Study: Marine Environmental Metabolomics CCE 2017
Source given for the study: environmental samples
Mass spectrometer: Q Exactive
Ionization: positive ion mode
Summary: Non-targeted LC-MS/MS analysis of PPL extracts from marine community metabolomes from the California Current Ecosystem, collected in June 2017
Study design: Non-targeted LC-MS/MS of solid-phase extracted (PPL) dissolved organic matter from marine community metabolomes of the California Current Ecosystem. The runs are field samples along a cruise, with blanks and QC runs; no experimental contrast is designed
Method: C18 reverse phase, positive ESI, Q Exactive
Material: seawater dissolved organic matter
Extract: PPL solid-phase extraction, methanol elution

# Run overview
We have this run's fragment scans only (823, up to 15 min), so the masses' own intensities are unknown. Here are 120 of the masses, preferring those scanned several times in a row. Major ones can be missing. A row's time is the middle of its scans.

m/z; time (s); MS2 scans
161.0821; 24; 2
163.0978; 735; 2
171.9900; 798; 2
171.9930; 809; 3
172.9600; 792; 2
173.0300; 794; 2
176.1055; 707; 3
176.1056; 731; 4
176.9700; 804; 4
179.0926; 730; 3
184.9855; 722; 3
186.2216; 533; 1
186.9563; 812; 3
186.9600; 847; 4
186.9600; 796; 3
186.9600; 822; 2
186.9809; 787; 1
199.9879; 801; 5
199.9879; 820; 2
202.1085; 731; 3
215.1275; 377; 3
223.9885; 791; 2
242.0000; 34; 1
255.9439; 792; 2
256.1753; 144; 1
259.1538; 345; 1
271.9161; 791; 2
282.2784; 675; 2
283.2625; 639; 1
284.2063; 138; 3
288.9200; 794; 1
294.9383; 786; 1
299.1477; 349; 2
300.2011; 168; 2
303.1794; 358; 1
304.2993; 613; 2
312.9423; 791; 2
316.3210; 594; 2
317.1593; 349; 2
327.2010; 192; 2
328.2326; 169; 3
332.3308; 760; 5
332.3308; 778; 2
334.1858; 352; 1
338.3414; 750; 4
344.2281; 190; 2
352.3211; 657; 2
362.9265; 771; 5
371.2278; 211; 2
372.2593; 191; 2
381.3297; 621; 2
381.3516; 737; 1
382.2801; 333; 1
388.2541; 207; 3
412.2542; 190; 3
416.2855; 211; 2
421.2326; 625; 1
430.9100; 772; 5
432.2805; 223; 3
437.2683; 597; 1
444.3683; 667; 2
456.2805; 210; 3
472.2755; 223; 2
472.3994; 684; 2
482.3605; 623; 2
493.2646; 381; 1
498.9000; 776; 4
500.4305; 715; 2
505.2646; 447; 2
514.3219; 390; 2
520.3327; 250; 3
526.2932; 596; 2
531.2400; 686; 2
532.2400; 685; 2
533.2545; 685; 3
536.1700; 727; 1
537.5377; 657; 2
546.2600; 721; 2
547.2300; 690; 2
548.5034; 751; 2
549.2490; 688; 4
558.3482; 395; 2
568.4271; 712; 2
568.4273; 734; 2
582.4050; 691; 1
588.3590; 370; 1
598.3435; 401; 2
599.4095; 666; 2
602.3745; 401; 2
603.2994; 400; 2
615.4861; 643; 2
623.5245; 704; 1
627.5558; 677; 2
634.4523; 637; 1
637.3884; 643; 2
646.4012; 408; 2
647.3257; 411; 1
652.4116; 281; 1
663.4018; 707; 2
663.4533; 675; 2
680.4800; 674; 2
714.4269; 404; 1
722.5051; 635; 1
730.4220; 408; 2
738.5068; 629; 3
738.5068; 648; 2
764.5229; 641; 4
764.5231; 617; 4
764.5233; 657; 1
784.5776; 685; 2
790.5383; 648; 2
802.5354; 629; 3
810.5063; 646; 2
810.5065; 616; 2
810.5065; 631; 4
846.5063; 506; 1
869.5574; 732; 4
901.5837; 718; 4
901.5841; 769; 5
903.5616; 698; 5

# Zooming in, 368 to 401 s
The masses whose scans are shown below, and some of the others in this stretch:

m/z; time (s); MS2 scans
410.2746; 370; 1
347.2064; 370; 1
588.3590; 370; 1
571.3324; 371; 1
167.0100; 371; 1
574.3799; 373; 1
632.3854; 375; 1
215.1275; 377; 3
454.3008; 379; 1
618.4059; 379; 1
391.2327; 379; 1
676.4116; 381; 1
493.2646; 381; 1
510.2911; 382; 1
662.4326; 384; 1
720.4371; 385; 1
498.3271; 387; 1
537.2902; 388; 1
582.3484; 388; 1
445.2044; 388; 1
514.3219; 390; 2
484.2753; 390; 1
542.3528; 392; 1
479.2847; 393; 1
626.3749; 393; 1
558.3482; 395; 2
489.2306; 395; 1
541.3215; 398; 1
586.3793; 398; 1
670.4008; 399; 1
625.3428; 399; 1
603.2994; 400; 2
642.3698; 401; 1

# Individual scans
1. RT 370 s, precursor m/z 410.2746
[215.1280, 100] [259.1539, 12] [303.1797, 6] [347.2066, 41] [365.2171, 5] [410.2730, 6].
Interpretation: Likely formula C19H36O8 ([M+NH4]+, ion C19H40NO8+). (p = 0.87)

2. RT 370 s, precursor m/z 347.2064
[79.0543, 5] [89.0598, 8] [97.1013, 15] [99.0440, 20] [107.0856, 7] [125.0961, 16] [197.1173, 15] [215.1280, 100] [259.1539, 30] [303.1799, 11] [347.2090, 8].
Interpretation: Likely formula C17H30O7 ([M+H]+, ion C17H31O7+). (p = 0.87).
Ranked candidates:
48% 1,4,7,10,13-pentaoxacyclodocosane-14,22-dione, O=C1CCCCCCCC(=O)OCCOCCOCCOCCO1 as [M+H]+
10% bis[2-(2-hydroxyethoxy)ethyl] nonanedioate, O=C(CCCCCCCC(=O)OCCOCCO)OCCOCCO as [M+H-H2O]+
42% none of these

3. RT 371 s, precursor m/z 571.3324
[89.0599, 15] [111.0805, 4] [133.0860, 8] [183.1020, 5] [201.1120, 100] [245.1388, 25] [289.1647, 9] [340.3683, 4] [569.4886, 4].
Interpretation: Assigned product ions: 245.1388 C12H21O5+, 201.1120 C10H17O4+. Likely formula C26H50O13 ([M+H]+, ion C26H51O13+). (p = 0.83) Likely class: Organooxygen compounds.

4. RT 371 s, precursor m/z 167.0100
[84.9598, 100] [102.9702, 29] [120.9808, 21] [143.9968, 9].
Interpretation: Reads as calcium adduct ion (CaC3H8N2O2Na+). (p = 0.86)

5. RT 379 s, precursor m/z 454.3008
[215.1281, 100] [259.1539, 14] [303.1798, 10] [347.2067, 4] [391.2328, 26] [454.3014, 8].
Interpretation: Likely formula C21H40O9 ([M+NH4]+, ion C21H44NO9+). (p = 0.76)

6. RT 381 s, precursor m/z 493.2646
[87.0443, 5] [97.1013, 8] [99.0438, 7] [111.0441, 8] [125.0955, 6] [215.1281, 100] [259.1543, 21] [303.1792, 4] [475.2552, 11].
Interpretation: Assigned product ions: 259.1543 C13H23O5+, 215.1281 C11H19O4+. Ion C23H41O11+; neutral C23H40O11, RDBE 4; structure open.

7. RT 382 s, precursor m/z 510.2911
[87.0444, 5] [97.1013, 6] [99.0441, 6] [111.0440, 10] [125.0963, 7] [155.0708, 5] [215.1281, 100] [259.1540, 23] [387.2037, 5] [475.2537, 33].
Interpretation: Neutral losses: H2O + NH3 to 475.2537. Tentative formulas, best first: C23H44NO11+, score 0.86. Top candidate: [M+NH4]+ of C23H40O11. Assuming C23H44NO11+: assigned ions: 475.2537 C23H39O10+, 215.1281 C11H19O4+. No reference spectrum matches.

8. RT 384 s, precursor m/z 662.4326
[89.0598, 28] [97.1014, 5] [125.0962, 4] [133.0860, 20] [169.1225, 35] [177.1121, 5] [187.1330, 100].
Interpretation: Likely formula C30H60O14 ([M+NH4]+, ion C30H64NO14+). (p = 0.99). Likely class: Fatty Acyls.
Ranked candidates for C30H60O14 [M+NH4]+:
16% O=C(CCCCCCCO)OCCOCCOCCOCCOCCOCCOCCOCCOCCOCCOCCO (in silico)
84% none of these

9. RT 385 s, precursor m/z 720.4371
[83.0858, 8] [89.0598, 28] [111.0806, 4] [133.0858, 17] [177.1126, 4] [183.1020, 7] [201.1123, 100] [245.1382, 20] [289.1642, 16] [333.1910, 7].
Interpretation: Likely formula C32H62O16 ([M+NH4]+, ion C32H66NO16+). (p = 0.91).
Ranked candidates for C32H62O16 [M+NH4]+:
8% O=C(CCCCCCC(=O)OCCOCCOCCOCCOCCOCCO)OCCOCCOCCOCCOCCOCCO (in silico)
8% O=C(O)CCCCCCC(=O)OCCOCCOCCOCCOCCOCCOCCOCCOCCOCCOCCOCCO (in silico)
84% none of these

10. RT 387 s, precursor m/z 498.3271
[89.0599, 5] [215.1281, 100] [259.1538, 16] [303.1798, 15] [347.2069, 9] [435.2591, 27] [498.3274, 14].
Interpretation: Likely formula C23H44O10 ([M+NH4]+, ion C23H48NO10+). (p = 0.76)

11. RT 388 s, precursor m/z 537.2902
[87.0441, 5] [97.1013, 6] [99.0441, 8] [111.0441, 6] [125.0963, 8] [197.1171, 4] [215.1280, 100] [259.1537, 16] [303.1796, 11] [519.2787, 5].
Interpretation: Best ion formula, uncertain: C25H45O12+. This ion alone may not settle the call. (p = 0.74)

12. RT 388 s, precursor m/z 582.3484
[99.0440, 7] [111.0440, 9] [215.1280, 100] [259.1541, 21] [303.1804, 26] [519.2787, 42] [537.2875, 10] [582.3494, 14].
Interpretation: Likely formula C27H48O12 ([M+NH4]+, ion C27H52NO12+). (p = 0.73)

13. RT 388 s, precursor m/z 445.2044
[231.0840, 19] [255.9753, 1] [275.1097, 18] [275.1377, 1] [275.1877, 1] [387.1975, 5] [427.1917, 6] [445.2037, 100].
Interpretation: Best ion formula, uncertain: C19H34NaO10+. (p = 0.68)

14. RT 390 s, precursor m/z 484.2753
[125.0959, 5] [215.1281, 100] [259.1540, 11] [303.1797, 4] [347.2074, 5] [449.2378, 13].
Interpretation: Neutral losses: H2O + NH3 to 449.2378. Fragments: 449.2378 C21H37O10+, 215.1281 C11H19O4+. Likely formula C21H38O11 ([M+NH4]+, ion C21H42NO11+). (p = 0.88). Likely class: Carboxylic acids and derivatives.
Ranked candidates for C21H38O11 [M+NH4]+:
12% O=C(O)CCCCCCCC(=O)OCCOCCOCCOCCOCCOCC(=O)O (in silico)
88% none of these

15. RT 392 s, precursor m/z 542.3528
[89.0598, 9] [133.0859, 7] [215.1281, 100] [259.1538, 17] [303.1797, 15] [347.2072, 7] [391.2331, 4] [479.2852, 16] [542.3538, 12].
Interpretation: Likely formula C25H48O11 ([M+NH4]+, ion C25H52NO11+). (p = 0.94)

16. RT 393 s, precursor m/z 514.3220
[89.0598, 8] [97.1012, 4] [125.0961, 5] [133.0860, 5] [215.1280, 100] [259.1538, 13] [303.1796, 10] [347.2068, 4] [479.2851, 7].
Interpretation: Likely formula C23H44O11 ([M+NH4]+, ion C23H48NO11+). (p = 0.88).
Ranked candidates for C23H44O11 [M+NH4]+:
15% O=C(O)CCCCCCCC(=O)OCCOCCOCCOCCOCCOCCOCCO (in silico)
7% O=C(CCCCCCCC(=O)OCCOCCOCCOCCO)OCCOCCOCCO (in silico)
78% none of these

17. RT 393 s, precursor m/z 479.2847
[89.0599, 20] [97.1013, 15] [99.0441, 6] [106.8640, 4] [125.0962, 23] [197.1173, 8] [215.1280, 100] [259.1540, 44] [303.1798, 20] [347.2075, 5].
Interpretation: Appears at about the same time as scan 16, and together they fit one molecule, C23H44O11, as [M+NH4]+ there and [M+H-H2O]+ here. So this ion is probably C23H43O10+.

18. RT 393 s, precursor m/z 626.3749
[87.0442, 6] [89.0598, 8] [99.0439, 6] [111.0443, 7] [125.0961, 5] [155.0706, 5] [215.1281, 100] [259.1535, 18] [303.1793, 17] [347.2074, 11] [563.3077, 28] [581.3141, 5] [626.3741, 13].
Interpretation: Tentative formulas, best first: C29H56NO13+, score 0.79. Top candidate: [M+NH4]+ of C29H52O13. Assuming C29H56NO13+: fragment formulas: 563.3077 C27H47O12+, 259.1535 C13H23O5+, 215.1281 C11H19O4+. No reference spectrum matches.

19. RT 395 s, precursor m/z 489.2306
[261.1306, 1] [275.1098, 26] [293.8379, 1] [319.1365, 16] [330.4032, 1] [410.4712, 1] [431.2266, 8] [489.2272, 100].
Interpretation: Tentative formulas, best first: C21H38NaO11+, score 0.67; C27H37O6S+, score 0.32. Top candidate: [M+Na]+ of C21H38O11. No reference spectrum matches.

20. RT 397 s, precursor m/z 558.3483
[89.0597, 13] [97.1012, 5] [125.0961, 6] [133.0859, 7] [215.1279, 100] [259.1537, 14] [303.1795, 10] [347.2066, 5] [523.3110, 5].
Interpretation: Likely formula C25H48O12 ([M+NH4]+, ion C25H52NO12+). (p = 1.00).
Ranked candidates for C25H48O12 [M+NH4]+:
13% O=C(O)CCCCCCCC(=O)OCCOCCOCCOCCOCCOCCOCCOCCO (in silico)
9% O=C(CCCCCCCC(=O)OCCOCCOCCOCCO)OCCOCCOCCOCCO (in silico)
78% none of these

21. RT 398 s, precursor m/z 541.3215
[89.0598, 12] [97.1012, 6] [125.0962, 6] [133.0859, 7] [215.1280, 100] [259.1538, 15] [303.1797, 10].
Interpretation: Comes out with scan 20, and the two masses fit one molecule, C25H48O12, as [M+NH4]+ there and [M+H]+ here. So this ion is probably C25H49O12+.
Ranked candidates for C25H48O12 [M+H]+:
9% O=C(CCCCCCCC(=O)OCCOCCOCCOCCO)OCCOCCOCCOCCO (in silico)
7% O=C(O)CCCCCCCC(=O)OCCOCCOCCOCCOCCOCCOCCOCCO (in silico)
84% none of these

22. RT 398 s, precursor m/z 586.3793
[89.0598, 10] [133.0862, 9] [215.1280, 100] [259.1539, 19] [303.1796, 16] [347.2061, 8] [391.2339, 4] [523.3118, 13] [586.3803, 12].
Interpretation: Assigned product ions: 259.1539 C13H23O5+, 215.1280 C11H19O4+. Likely formula C27H52O12 ([M+NH4]+, ion C27H56NO12+). (p = 0.96)

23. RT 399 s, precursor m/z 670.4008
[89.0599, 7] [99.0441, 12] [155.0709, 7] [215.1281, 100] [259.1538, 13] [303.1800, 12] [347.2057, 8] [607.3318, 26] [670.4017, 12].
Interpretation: By mass alone: 155.0709 C8H11O3+, 99.0441 C5H7O2+, 89.0599 C4H9O2+. Tentative formulas, best first: C31H60NO14+, score 0.81. Top candidate: [M+NH4]+ of C31H56O14. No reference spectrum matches.

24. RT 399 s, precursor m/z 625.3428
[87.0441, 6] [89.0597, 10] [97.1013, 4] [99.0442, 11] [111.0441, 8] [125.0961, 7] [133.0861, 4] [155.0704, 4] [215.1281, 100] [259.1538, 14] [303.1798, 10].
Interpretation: Likely formula C29H52O14 ([M+H]+, ion C29H53O14+). (p = 0.77). Likely class: Carboxylic acids and derivatives.
Ranked candidates for C29H52O14 [M+H]+:
17% O=C(O)CCCCCCCC(=O)OCCOCCOCCOCCOCCOCCOCCOC(=O)CCCCC(=O)O (in silico)
83% none of these

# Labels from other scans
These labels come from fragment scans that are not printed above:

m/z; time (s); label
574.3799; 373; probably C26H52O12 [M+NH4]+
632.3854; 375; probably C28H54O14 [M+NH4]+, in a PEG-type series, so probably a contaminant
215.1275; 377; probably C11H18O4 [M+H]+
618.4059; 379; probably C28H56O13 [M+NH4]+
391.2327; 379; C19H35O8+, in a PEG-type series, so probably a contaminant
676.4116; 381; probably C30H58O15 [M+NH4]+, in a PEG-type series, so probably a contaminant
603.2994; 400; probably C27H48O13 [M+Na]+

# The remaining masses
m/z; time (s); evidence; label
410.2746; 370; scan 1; probably C19H36O8 [M+NH4]+, in a PEG-type series, so probably a contaminant
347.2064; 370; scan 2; probably C17H30O7 [M+H]+, in a PEG-type series, so probably a contaminant
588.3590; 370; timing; probably [M+NH4]+ of the molecule that gives 571.3324 (C26H50O13)
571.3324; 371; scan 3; probably C26H50O13 [M+H]+
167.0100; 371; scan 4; probably a calcium adduct ion
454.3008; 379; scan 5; probably C21H40O9 [M+NH4]+, in a PEG-type series, so probably a contaminant
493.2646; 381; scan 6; C23H41O11+
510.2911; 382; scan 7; unknown
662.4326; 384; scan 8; probably C30H60O14 [M+NH4]+
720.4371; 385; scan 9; probably C32H62O16 [M+NH4]+, in a PEG-type series, so probably a contaminant
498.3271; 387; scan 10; probably C23H44O10 [M+NH4]+, in a PEG-type series, so probably a contaminant
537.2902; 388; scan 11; tentatively C25H45O12+
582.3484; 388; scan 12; probably C27H48O12 [M+NH4]+
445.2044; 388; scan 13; tentatively C19H34NaO10+
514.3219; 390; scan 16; probably C23H44O11 [M+NH4]+, in a PEG-type series, so probably a contaminant
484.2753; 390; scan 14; probably C21H38O11 [M+NH4]+
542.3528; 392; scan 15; probably C25H48O11 [M+NH4]+, in a PEG-type series, so probably a contaminant
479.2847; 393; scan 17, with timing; probably [M+H-H2O]+ of the molecule that gives 514.3219 (C23H44O11), in a PEG-type series, so probably a contaminant
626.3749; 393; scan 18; unknown
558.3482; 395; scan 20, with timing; probably [M+NH4]+ of the molecule that gives 541.3215 (C25H48O12), in a PEG-type series, so probably a contaminant
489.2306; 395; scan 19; unknown
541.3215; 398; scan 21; probably C25H48O12 [M+H]+, in a PEG-type series, so probably a contaminant
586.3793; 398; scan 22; probably C27H52O12 [M+NH4]+, in a PEG-type series, so probably a contaminant
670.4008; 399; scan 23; unknown
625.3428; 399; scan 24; probably C29H52O14 [M+H]+
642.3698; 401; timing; probably [M+NH4]+ of the molecule that gives 625.3428 (C29H52O14)

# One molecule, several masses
- At 371 s, 2 masses probably come from one molecule, C26H50O13: 571.3324 [M+H]+ and 588.3590 [M+NH4]+.
- At 390 s, 2 masses probably come from one molecule, C23H44O11, in a PEG-type series, so probably a contaminant: 514.3219 [M+NH4]+ and 479.2847 [M+H-H2O]+.
- At 398 s, 2 masses probably come from one molecule, C25H48O12, in a PEG-type series, so probably a contaminant: 541.3215 [M+H]+ and 558.3482 [M+NH4]+.
- At 399 s, 2 masses probably come from one molecule, C29H52O14: 625.3428 [M+H]+ and 642.3698 [M+NH4]+.